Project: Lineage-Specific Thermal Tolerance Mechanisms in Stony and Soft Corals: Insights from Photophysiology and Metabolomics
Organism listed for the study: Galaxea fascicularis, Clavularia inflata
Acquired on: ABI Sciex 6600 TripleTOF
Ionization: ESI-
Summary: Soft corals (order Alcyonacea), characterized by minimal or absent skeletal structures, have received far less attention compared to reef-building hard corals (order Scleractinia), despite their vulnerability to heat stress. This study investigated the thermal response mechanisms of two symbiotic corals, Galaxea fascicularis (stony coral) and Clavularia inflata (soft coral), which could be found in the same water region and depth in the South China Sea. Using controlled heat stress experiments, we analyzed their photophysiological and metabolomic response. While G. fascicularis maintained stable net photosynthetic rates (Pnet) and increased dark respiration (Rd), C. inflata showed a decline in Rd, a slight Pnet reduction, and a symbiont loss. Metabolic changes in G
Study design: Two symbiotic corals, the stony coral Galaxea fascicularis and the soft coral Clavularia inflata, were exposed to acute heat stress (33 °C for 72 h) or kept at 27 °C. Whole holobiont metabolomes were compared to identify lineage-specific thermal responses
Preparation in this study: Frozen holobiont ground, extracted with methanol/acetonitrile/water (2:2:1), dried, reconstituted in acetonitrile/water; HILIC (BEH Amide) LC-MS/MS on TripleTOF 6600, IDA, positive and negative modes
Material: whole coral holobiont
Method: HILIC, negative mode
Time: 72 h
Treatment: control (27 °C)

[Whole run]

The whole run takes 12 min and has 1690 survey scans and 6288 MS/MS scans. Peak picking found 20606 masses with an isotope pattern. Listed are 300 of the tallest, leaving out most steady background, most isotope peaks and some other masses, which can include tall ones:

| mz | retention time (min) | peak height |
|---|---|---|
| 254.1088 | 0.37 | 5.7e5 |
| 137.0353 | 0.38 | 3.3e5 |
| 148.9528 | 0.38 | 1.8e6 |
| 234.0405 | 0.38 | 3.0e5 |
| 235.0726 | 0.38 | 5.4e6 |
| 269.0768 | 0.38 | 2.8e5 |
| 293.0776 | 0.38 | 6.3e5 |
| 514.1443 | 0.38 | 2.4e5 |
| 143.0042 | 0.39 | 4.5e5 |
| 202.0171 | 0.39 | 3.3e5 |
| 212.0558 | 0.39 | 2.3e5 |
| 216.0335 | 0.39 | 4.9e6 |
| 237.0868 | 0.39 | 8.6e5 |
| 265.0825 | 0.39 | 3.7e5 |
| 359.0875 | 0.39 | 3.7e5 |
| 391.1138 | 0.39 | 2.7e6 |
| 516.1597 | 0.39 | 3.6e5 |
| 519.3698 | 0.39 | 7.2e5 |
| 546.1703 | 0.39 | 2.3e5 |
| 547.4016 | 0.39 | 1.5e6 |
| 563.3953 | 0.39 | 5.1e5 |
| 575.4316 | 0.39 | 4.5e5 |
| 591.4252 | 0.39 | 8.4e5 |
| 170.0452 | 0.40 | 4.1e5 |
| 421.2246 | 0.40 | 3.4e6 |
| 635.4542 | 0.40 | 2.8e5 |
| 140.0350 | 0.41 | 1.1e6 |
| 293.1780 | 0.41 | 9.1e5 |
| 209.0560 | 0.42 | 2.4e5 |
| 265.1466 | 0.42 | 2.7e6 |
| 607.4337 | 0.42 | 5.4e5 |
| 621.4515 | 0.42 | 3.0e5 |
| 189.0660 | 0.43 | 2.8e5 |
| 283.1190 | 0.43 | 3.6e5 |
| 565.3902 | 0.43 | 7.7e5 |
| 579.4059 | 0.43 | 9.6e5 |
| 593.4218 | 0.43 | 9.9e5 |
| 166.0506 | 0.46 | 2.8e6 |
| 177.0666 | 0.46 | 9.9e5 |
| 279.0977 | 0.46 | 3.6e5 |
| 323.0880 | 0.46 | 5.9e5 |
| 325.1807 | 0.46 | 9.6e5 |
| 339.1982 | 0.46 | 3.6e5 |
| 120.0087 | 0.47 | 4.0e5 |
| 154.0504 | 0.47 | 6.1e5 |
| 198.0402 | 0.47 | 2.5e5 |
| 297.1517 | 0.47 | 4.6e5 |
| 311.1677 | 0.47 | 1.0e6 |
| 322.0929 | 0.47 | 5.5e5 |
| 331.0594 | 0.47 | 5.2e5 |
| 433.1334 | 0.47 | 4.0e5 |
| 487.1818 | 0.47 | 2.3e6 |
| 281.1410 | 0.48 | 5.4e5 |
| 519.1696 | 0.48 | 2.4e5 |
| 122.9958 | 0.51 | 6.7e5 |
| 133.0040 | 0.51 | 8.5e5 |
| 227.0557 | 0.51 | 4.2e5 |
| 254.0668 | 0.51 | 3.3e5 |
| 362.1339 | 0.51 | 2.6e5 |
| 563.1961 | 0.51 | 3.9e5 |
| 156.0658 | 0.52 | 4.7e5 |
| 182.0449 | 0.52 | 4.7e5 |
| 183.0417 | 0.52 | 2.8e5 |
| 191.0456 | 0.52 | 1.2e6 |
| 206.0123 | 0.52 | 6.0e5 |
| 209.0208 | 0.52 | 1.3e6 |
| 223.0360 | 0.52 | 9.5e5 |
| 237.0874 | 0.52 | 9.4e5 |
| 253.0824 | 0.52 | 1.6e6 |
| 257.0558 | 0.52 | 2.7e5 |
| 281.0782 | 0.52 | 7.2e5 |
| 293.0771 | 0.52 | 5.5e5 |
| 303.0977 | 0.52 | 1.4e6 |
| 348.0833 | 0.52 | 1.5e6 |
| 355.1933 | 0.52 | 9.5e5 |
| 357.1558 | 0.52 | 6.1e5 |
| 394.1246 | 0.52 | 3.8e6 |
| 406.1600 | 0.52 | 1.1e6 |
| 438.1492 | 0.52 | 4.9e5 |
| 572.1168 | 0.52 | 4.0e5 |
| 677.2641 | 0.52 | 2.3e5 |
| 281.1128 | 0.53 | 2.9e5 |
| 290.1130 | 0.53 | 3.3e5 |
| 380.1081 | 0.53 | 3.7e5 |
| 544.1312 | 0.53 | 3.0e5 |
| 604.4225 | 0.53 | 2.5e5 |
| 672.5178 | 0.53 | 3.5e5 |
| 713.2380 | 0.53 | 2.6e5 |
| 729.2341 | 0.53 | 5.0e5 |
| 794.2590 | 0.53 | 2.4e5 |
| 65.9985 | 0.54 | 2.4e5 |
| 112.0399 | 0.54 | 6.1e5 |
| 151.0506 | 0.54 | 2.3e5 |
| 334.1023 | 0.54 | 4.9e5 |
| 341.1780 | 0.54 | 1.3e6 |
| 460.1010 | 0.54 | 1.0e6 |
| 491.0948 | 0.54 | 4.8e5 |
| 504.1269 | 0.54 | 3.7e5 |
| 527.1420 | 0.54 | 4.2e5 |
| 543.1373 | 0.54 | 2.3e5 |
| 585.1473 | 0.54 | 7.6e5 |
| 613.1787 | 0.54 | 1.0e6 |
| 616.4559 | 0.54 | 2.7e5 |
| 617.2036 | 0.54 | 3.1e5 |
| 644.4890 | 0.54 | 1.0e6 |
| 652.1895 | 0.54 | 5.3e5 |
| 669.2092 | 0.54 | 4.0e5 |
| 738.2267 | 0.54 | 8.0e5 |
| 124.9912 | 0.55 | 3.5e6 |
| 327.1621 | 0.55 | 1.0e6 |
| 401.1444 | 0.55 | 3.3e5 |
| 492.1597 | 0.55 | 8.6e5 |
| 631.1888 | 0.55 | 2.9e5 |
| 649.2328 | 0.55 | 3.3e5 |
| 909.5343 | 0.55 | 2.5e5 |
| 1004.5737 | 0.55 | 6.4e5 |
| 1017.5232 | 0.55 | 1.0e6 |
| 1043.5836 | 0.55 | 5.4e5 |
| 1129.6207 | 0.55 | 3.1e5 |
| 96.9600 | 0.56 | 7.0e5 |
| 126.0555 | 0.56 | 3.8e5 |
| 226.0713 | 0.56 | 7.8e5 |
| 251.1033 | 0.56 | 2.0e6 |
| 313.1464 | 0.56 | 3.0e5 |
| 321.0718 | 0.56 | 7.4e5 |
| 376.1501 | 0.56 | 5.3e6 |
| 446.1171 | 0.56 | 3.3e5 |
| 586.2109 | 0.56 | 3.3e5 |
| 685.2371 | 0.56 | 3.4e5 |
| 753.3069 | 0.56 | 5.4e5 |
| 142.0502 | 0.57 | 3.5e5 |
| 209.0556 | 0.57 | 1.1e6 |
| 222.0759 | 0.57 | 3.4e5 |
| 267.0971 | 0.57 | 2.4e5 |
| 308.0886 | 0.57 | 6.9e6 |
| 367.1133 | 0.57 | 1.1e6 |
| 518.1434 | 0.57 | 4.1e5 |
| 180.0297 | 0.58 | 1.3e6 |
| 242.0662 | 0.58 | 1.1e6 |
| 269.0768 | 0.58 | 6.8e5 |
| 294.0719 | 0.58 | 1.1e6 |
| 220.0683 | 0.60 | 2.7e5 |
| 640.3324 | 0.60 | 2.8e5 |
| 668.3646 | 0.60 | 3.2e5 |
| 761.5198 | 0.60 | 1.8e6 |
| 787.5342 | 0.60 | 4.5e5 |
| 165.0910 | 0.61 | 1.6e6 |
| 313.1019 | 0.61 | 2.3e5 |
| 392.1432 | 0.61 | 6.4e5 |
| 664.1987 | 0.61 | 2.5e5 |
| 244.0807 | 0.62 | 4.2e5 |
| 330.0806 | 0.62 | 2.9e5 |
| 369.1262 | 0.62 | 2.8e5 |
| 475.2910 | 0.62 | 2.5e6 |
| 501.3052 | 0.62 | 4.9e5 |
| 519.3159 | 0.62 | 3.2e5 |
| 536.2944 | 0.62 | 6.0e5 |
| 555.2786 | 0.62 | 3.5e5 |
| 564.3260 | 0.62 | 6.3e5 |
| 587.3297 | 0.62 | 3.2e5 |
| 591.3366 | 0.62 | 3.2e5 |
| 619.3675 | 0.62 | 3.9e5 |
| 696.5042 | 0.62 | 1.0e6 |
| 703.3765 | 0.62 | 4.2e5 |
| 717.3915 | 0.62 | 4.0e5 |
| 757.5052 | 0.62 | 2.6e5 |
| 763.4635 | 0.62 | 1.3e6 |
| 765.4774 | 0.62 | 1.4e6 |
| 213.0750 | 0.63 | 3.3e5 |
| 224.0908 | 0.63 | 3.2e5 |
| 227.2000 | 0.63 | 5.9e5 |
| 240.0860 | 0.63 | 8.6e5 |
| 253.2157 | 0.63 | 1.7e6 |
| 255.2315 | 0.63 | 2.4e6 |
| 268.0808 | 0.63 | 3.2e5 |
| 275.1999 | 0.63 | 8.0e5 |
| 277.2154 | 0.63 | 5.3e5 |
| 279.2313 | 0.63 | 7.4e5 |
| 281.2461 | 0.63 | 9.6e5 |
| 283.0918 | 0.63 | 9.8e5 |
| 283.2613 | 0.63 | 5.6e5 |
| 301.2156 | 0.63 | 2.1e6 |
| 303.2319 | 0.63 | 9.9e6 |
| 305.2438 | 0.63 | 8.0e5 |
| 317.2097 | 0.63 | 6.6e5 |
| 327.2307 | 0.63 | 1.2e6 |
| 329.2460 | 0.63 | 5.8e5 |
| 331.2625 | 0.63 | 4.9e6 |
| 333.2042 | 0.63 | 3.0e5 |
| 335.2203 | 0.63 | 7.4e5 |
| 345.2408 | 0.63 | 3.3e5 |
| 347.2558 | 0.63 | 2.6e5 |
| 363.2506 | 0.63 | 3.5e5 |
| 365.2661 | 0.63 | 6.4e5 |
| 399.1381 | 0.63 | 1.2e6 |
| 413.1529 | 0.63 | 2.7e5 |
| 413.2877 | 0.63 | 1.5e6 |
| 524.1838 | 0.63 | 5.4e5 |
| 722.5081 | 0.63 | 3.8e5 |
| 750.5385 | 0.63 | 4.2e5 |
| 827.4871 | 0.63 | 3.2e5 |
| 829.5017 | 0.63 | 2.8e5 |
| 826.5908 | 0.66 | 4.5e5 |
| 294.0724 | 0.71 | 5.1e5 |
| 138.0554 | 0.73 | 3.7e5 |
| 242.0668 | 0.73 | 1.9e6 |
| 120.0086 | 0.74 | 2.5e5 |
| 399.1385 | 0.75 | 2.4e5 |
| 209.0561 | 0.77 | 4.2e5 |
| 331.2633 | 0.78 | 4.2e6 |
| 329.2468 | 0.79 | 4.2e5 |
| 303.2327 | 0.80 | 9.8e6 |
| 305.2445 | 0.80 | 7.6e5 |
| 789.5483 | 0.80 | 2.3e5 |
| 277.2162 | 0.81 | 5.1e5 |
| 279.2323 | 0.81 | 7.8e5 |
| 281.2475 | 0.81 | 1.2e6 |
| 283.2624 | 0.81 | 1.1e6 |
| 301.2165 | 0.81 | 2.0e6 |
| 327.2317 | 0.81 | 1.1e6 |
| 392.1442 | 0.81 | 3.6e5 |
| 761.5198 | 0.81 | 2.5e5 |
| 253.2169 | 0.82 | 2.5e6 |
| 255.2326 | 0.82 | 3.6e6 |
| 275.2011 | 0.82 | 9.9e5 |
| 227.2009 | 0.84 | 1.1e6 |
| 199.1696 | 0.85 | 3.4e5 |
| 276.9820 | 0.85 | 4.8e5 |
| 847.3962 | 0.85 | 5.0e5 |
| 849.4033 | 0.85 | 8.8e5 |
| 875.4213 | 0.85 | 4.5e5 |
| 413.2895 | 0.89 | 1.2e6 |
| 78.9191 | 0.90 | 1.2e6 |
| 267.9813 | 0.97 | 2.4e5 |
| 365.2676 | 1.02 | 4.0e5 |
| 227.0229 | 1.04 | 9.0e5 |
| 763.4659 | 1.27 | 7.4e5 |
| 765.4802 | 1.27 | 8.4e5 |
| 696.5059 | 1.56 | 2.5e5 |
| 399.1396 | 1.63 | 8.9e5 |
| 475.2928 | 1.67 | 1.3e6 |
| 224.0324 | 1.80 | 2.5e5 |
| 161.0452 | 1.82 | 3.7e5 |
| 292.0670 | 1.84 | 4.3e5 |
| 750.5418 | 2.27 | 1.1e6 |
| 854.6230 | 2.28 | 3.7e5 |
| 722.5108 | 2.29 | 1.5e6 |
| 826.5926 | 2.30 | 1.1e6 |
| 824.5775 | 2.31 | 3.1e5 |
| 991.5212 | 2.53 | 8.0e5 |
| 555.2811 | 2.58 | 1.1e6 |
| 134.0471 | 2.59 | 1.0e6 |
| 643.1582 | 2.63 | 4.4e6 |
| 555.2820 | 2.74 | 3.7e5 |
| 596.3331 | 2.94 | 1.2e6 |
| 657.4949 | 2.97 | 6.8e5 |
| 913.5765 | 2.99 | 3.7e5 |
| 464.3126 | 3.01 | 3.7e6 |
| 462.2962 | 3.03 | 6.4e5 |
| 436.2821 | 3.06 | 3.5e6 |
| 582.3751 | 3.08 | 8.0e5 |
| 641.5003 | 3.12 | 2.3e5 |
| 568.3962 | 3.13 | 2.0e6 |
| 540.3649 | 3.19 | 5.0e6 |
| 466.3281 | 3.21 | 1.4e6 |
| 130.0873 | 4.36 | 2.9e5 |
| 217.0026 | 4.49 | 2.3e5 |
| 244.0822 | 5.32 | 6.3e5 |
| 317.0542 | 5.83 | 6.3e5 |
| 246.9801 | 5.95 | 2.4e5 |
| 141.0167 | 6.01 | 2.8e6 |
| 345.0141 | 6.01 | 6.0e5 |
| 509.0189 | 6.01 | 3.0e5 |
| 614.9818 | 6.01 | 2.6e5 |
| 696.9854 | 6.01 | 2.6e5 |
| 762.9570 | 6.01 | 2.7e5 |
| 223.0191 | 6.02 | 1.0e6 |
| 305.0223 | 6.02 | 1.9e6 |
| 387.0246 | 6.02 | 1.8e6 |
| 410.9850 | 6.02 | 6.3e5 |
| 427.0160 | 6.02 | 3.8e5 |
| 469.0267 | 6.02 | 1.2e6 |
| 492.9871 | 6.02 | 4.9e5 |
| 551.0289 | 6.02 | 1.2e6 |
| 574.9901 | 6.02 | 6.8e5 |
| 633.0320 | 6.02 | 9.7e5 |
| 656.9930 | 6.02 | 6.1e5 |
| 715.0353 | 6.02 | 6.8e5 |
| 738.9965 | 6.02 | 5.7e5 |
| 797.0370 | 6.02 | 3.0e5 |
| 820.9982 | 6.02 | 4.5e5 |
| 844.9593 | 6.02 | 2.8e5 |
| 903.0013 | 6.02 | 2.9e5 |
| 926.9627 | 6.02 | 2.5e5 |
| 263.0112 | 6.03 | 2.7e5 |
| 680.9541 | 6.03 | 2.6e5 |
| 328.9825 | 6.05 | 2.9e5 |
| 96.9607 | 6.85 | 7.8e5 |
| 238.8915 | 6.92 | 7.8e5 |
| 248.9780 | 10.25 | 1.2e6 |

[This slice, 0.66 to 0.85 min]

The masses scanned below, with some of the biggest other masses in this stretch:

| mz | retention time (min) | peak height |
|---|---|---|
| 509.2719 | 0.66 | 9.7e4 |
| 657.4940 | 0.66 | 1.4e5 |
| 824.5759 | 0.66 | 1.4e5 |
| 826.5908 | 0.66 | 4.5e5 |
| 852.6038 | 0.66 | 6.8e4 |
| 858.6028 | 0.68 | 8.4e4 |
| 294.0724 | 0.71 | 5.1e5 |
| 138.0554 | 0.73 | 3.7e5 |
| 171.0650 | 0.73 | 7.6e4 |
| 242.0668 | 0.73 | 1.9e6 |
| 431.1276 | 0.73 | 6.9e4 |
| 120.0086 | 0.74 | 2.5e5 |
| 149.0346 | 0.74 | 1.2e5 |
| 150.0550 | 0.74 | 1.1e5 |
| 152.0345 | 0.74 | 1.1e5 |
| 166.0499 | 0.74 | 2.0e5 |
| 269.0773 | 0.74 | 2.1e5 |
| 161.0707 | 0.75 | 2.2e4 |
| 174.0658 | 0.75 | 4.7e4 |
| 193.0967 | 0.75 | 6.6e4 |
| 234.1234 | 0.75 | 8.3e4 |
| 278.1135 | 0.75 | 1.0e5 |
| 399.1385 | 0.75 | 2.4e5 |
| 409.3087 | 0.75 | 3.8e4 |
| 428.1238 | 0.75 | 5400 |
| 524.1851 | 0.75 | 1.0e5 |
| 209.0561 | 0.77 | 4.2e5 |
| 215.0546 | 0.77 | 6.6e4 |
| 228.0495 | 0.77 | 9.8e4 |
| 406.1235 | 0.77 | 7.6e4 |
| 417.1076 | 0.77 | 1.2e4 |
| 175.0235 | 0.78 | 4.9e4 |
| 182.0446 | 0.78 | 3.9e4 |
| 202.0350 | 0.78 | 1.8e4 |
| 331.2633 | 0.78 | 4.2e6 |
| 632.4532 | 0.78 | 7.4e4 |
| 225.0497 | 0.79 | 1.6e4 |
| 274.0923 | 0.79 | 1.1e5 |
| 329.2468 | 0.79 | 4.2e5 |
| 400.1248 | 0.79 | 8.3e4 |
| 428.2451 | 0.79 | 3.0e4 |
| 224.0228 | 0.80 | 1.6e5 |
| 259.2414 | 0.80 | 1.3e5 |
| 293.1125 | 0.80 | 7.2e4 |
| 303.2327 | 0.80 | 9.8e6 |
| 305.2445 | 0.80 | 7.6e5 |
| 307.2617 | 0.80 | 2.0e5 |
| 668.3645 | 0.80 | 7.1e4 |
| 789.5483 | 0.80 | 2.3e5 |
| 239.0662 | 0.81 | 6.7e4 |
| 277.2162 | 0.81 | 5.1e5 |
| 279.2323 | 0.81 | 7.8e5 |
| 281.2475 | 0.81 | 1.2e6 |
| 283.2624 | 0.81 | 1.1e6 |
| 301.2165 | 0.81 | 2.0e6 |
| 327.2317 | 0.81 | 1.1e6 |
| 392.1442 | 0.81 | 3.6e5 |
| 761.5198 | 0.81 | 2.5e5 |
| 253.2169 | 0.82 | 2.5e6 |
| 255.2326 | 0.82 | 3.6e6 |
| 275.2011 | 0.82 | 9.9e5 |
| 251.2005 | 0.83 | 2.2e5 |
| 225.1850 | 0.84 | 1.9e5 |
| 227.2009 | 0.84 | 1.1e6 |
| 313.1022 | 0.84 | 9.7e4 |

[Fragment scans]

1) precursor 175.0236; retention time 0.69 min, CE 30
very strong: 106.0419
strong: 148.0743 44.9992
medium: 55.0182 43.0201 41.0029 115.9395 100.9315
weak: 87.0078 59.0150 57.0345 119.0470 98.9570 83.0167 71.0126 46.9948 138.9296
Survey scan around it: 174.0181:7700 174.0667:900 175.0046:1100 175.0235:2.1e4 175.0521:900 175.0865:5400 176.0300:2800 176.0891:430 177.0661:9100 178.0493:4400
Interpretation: Best ion formula, uncertain: C6H7O6-. This scan alone may not settle the call. Some main peaks are unassigned, so the spectrum may be mixed.

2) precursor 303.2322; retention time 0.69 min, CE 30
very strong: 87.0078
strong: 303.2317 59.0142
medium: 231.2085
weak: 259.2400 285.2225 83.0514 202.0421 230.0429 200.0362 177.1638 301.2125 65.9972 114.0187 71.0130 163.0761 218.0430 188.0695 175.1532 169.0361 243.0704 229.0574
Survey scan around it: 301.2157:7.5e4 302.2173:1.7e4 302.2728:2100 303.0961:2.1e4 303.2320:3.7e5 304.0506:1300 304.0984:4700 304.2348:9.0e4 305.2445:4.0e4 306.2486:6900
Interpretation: The ion is C20H31O2-. Possibly formed in the source. Some main peaks are unassigned, so the spectrum may be mixed.

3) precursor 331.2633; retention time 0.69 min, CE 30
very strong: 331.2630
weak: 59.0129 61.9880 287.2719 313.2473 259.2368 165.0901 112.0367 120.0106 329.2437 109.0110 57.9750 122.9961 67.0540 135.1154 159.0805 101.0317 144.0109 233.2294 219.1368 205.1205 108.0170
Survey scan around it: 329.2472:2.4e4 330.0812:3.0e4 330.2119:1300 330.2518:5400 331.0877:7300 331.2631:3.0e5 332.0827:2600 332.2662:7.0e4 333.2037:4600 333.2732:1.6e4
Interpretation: The ion is C22H35O2-. This scan alone may not settle the call.

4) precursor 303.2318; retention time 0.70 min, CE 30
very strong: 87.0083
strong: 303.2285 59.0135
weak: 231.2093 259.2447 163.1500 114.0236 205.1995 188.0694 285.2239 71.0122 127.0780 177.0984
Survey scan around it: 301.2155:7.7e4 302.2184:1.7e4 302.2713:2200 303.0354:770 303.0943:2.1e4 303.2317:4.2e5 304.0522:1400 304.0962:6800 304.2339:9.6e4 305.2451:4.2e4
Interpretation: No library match. No formula scored well. Small ions: 87.0083 C3H3O3-, 59.0135 C2H3O2-.

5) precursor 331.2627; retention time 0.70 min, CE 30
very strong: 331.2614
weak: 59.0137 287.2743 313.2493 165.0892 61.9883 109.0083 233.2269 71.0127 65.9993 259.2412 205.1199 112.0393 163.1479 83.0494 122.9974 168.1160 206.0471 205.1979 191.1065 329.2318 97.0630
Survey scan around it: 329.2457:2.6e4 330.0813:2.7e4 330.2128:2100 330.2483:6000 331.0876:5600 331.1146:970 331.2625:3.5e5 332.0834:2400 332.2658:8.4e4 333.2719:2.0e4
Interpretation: The ion is C22H35O2-. Estimated probability 1.00. Likely class: Fatty Acyls.
Peak formulas, by exact mass:
- m/z 331.2614 C22H35O2- precursor
- m/z 287.2743 C21H35-
- m/z 259.2412 C19H31-
- m/z 233.2269 C17H29-
- m/z 205.1979 C15H25-
- m/z 191.1065 C12H15O2-
- m/z 163.1479 C12H19-
- m/z 83.0494 C5H7O-
- m/z 71.0127 C3H3O2-
- m/z 59.0137 C2H3O2-

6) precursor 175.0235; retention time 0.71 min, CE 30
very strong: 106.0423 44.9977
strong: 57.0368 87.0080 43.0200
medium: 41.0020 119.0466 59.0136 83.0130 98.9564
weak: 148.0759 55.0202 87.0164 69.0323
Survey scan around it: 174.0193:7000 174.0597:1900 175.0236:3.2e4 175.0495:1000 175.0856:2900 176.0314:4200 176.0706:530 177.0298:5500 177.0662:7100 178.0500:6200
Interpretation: Best ion formula, uncertain: C6H7O6-. This scan alone may not settle the call. Estimated probability 0.73.
Peak formulas, by exact mass:
- m/z 87.0080 C3H3O3-
- m/z 83.0130 C4H3O2-
- m/z 59.0136 C2H3O2-
- m/z 55.0202 C3H3O-
- m/z 44.9977 CHO2-
- m/z 43.0200 C2H3O-
- m/z 41.0020 C2HO-

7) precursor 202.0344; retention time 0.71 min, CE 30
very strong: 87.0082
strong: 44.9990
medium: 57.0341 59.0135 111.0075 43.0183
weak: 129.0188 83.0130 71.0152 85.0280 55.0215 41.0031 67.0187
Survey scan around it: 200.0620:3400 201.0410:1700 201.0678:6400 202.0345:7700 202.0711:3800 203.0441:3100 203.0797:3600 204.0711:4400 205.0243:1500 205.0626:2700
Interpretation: C7H8NO6-; most likely C7H9NO6 as [M-H]-. No structure assigned. Estimated probability 0.72.
Peak formulas, by exact mass:
- m/z 129.0188 C5H5O4-
- m/z 111.0075 C5H3O3-
- m/z 87.0082 C3H3O3-
- m/z 85.0280 C4H5O2-
- m/z 83.0130 C4H3O2-
- m/z 71.0152 C3H3O2-
- m/z 59.0135 C2H3O2-
- m/z 57.0341 C3H5O-
- m/z 44.9990 CHO2-
- m/z 43.0183 C2H3O-

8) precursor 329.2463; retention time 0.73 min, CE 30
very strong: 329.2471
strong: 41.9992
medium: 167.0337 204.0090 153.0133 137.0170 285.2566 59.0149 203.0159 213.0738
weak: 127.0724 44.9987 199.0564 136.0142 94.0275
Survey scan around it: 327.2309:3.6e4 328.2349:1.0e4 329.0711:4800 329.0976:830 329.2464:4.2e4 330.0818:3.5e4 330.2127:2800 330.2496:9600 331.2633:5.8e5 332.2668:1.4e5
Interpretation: The ion is C22H33O2-. This scan alone may not settle the call.

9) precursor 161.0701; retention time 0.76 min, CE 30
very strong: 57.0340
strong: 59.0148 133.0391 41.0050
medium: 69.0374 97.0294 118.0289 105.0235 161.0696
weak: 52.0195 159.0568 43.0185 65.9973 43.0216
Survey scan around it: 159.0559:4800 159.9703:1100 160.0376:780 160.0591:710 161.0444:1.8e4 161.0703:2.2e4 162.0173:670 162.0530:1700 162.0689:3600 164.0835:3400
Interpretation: C9H9N2O-; most likely C9H10N2O as [M-H]-. No structure assigned. This scan alone may not settle the call. Estimated probability 0.86.
Peak formulas, by exact mass:
- m/z 133.0391 C7H5N2O-
- m/z 118.0289 C7H4NO-
- m/z 57.0340 C3H5O-
- m/z 52.0195 C3H2N-
- m/z 43.0185 C2H3O-
- m/z 41.0050 C2HO-

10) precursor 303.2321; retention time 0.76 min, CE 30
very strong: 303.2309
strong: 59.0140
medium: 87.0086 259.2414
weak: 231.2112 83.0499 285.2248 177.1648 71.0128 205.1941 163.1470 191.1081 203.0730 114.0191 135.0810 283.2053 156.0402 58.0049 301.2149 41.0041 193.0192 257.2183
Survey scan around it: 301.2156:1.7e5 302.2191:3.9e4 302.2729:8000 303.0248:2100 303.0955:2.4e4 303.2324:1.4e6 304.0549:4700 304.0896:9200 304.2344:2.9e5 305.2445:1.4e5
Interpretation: The ion is C20H31O2-. Estimated probability 1.00. Likely class: Fatty Acyls. Possibly formed in the source.
Peak formulas, by exact mass:
- m/z 303.2309 C20H31O2- precursor
- m/z 285.2248 C20H29O-
- m/z 259.2414 C19H31-
- m/z 231.2112 C17H27-
- m/z 205.1941 C15H25-
- m/z 177.1648 C13H21-
- m/z 83.0499 C5H7O-
- m/z 71.0128 C3H3O2-
- m/z 59.0140 C2H3O2-

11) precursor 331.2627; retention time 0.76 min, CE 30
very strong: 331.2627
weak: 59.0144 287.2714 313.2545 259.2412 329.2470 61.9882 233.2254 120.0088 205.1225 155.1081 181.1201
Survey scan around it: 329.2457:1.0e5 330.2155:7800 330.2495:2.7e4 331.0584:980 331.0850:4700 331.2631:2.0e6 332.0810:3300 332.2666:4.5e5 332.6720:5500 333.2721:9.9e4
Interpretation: The ion is C22H35O2-. Estimated probability 1.00. Likely class: Fatty Acyls.
Peak formulas, by exact mass:
- m/z 331.2627 C22H35O2- precursor
- m/z 313.2545 C22H33O-
- m/z 287.2714 C21H35-
- m/z 259.2412 C19H31-
- m/z 233.2254 C17H29-
- m/z 205.1225 C13H17O2-
- m/z 155.1081 C9H15O2-
- m/z 59.0144 C2H3O2-

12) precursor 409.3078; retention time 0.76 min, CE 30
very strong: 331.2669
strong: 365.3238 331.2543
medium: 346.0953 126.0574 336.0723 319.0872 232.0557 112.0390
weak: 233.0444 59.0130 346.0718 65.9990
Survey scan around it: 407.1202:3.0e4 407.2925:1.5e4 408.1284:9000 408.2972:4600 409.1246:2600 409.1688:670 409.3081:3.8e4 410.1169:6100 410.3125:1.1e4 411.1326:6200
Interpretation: Best ion formula, uncertain: C28H41O2-. This scan alone may not settle the call.

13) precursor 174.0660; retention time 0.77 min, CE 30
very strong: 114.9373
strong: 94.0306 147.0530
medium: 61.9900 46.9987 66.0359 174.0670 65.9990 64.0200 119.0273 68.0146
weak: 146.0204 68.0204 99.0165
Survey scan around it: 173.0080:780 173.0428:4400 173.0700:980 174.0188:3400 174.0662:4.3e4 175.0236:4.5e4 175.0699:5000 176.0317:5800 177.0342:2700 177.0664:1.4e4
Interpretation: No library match. No formula scored well. Small ions: 68.0146 C3H2NO-, 66.0359 C4H4N-, 64.0200 C4H2N-.

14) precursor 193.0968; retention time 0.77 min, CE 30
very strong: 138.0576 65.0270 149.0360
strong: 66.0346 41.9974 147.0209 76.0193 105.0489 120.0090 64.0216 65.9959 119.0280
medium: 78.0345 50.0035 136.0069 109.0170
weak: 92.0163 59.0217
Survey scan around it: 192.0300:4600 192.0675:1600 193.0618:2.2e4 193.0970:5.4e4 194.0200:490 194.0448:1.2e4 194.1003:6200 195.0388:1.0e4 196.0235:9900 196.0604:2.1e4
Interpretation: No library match. Tentative formulas, best first: C10H13N2O2- 0.61. Top candidate: [M-H]- of C10H14N2O2. Assuming C10H13N2O2-: peaks explained: 149.0360 C7H5N2O2-, 138.0576 C7H8NO2-, 78.0345 C5H4N-, 66.0346 C4H4N-, 50.0035 C3N-, 41.9974 CNO-.

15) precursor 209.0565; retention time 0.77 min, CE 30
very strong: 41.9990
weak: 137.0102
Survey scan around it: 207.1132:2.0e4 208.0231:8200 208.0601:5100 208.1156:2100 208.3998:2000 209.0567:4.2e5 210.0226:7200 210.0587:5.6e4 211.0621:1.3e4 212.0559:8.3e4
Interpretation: Best ion formula, uncertain: C9H9N2O4-. This scan alone may not settle the call. Estimated probability 0.69.
Peak formulas, by exact mass:
- m/z 41.9990 CNO-

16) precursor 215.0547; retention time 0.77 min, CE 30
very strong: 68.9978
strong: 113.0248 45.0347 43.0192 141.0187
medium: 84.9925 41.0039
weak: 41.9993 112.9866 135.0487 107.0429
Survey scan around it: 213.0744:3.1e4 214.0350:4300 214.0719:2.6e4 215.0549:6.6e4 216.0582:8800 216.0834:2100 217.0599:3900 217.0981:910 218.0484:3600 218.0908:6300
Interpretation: Precursor ion composition C9H11O6-; no structure assigned.
Peak formulas, by exact mass:
- m/z 141.0187 C6H5O4-
- m/z 113.0248 C5H5O3-
- m/z 112.9866 C4HO4-
- m/z 84.9925 C3HO3-
- m/z 68.9978 C3HO2-
- m/z 45.0347 C2H5O-
- m/z 43.0192 C2H3O-
- m/z 41.0039 C2HO-

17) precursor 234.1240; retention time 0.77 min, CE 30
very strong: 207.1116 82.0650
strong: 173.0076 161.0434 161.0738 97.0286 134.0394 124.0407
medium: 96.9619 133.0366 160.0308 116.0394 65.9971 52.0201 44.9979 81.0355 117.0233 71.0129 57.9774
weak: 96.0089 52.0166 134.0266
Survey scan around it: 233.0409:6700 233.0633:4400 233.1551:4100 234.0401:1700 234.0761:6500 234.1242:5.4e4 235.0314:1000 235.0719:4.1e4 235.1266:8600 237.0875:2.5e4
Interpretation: C12H16N3O2-; most likely C12H17N3O2 as [M-H]-. No structure assigned. This scan alone may not settle the call. Estimated probability 0.79.
Peak formulas, by exact mass:
- m/z 207.1116 C11H15N2O2-
- m/z 124.0407 C6H6NO2-
- m/z 97.0286 C5H5O2-
- m/z 96.0089 C4H2NO2-
- m/z 82.0650 C5H8N-
- m/z 81.0355 C5H5O-
- m/z 71.0129 C3H3O2-
- m/z 65.9971 C3NO-
- m/z 52.0201 C3H2N-
- m/z 44.9979 CHO2-

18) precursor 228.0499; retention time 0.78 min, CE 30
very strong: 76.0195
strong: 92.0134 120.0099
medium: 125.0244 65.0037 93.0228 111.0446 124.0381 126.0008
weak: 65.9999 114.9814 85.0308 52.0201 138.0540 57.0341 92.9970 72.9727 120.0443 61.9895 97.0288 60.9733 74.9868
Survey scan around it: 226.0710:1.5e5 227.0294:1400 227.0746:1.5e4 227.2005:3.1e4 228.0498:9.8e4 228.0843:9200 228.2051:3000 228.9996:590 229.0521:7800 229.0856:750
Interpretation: Best ion formula, uncertain: C9H10NO6-. This ion alone may not settle the call. Estimated probability 0.71.
Peak formulas, by exact mass:
- m/z 125.0244 C6H5O3-
- m/z 120.0443 C7H6NO-
- m/z 111.0446 C6H7O2-
- m/z 97.0288 C5H5O2-
- m/z 85.0308 C4H5O2-
- m/z 65.9999 C3NO-
- m/z 65.0037 C4HO-
- m/z 57.0341 C3H5O-
- m/z 52.0201 C3H2N-

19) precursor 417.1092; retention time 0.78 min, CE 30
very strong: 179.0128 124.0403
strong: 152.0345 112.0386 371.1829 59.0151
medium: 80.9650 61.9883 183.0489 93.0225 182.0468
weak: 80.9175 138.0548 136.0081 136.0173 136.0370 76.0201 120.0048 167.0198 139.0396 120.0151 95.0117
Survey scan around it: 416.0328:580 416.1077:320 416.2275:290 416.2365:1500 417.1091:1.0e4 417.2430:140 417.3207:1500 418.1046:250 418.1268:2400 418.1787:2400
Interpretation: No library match. Tentative formulas, best first: C15H21N4O8S- 0.09. Small ions: 59.0151 C2H3O2-.

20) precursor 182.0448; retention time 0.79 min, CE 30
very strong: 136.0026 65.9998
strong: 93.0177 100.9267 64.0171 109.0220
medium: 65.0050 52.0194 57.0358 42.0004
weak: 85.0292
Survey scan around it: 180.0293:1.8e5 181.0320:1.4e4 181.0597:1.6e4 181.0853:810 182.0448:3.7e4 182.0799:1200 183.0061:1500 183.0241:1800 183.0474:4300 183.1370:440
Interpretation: Best ion formula, uncertain: C8H8NO4-. Estimated probability 0.73.
Peak formulas, by exact mass:
- m/z 93.0177 C2H5O4-
- m/z 85.0292 C4H5O2-
- m/z 65.9998 C3NO-
- m/z 65.0050 C4HO-
- m/z 57.0358 C3H5O-
- m/z 52.0194 C3H2N-

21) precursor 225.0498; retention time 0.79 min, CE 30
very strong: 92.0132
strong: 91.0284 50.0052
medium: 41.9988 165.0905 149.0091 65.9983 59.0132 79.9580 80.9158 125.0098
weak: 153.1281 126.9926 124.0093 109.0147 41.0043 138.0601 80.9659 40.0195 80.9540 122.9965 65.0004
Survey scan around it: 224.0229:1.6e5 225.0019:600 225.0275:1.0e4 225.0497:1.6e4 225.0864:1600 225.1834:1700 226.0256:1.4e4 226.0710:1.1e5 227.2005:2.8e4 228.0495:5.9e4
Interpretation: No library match. Tentative formulas, best first: C9H9N2O5- 0.40. Small ions: 59.0132 C2H3O2-, 41.0043 C2HO-, 40.0195 C2H2N-.

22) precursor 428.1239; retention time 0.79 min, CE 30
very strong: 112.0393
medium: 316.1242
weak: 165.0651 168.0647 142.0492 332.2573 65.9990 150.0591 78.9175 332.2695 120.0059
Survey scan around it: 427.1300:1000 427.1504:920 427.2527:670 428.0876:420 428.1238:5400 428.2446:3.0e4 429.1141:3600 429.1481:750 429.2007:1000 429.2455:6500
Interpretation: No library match. Tentative formulas, best first: C24H18N3O5- 0.10. The spectrum may be mixed.

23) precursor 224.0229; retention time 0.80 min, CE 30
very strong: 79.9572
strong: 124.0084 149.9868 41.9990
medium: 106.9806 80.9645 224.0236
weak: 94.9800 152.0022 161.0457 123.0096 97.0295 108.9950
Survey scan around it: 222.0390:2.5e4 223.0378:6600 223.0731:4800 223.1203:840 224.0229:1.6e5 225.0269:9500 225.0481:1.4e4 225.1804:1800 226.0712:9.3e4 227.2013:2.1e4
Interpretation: The ion is C6H10NO6S-. Estimated probability 0.95. Likely class: Carboxylic acids and derivatives.
Peak formulas, by exact mass:
- m/z 224.0236 C6H10NO6S- precursor
- m/z 161.0457 C6H9O5-
- m/z 152.0022 C3H6NO4S-
- m/z 149.9868 C3H4NO4S-
- m/z 124.0084 C2H6NO3S-
- m/z 106.9806 C2H3O3S-
- m/z 94.9800 CH3O3S-
- m/z 80.9645 HO3S-
- m/z 41.9990 CNO-

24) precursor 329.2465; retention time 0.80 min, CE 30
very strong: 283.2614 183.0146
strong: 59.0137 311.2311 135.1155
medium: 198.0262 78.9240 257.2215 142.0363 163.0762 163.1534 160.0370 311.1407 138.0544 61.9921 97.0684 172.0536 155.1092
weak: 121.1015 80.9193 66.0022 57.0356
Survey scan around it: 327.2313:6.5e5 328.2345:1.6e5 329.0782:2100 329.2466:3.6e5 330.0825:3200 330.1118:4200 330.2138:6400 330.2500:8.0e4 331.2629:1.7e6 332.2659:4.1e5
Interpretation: The ion is C22H33O2-. This scan alone may not settle the call.

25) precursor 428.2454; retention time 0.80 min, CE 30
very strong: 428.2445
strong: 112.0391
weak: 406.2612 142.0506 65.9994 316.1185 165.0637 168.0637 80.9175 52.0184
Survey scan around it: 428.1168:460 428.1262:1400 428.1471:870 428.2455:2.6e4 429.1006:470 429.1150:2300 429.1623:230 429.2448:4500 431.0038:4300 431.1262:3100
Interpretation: The ion is C20H39NNaO5S-. Estimated probability 0.96. Likely class: Fatty Acyls. This ion alone may not settle the call.
Peak formulas, by exact mass:
- m/z 428.2445 C20H39NNaO5S- precursor
- m/z 316.1185 C12H23NNaO5S-
- m/z 142.0506 C6H8NO3-
- m/z 65.9994 C3NO-

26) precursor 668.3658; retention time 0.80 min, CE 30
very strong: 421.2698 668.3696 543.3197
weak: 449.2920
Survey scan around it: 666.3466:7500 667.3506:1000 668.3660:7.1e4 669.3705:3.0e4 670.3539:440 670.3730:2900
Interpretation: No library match. Tentative formulas, best first: C34H54NO12- 0.17.

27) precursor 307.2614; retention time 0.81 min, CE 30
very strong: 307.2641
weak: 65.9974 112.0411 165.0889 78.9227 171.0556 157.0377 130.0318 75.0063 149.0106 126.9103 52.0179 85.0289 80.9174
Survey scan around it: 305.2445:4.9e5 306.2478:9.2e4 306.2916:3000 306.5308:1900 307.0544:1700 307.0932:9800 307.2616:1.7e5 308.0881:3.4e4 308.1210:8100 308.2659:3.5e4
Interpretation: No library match. No formula scored well. Small ions: 52.0179 C3H2N-.

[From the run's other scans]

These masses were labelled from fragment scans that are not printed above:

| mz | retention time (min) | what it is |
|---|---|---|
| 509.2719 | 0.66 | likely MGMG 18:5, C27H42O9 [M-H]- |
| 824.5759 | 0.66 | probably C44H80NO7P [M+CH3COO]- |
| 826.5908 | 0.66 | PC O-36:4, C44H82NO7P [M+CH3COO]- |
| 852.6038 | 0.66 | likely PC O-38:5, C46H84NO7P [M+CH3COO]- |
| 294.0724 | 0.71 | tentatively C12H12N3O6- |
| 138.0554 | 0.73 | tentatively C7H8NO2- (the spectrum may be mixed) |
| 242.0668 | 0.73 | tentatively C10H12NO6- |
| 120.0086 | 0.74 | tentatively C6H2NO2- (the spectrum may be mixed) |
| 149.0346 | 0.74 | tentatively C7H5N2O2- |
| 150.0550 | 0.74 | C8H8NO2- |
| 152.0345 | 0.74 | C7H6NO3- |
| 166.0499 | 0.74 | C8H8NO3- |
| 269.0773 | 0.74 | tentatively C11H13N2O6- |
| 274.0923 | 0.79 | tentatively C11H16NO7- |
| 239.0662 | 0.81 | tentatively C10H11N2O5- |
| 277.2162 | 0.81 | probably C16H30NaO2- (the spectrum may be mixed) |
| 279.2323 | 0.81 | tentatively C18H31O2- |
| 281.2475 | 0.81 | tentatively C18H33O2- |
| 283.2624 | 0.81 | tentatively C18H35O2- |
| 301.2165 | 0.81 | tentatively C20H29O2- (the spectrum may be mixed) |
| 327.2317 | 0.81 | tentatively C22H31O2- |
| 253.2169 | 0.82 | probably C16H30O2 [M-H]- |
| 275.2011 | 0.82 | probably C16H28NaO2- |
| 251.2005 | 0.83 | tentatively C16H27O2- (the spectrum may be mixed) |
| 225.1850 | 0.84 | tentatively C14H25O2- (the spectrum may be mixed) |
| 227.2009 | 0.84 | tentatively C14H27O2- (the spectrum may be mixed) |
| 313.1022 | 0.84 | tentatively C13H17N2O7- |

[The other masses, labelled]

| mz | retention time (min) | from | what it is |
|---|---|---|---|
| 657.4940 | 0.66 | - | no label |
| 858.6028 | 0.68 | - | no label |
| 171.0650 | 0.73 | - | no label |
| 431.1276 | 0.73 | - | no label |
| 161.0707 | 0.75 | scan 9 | probably C9H10N2O [M-H]- |
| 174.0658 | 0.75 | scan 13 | no label |
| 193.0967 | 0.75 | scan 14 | no label |
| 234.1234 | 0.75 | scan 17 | probably C12H17N3O2 [M-H]- |
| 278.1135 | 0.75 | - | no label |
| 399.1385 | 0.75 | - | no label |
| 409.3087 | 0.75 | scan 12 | tentatively C28H41O2- |
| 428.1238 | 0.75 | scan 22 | no label |
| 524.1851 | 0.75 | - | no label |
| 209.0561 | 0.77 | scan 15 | tentatively C9H9N2O4- |
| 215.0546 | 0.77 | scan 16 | C9H11O6- |
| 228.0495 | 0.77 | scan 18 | tentatively C9H10NO6- |
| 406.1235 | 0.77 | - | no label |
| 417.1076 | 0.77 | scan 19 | no label |
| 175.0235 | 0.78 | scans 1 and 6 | tentatively C6H7O6- (the spectrum may be mixed) |
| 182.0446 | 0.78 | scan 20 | tentatively C8H8NO4- |
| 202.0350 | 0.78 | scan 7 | probably C7H9NO6 [M-H]- |
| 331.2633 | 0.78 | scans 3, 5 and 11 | probably C22H35O2- |
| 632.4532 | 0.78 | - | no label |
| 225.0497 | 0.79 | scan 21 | no label |
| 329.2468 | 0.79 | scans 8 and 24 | probably C22H33O2- |
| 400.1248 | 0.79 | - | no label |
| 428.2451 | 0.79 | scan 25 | probably C20H39NNaO5S- |
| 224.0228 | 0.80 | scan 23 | C6H10NO6S- |
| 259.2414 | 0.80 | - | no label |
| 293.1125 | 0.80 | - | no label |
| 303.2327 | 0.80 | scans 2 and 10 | probably C20H31O2- (the spectrum may be mixed) |
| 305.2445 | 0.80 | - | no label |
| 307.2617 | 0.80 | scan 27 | no label |
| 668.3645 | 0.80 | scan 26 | no label |
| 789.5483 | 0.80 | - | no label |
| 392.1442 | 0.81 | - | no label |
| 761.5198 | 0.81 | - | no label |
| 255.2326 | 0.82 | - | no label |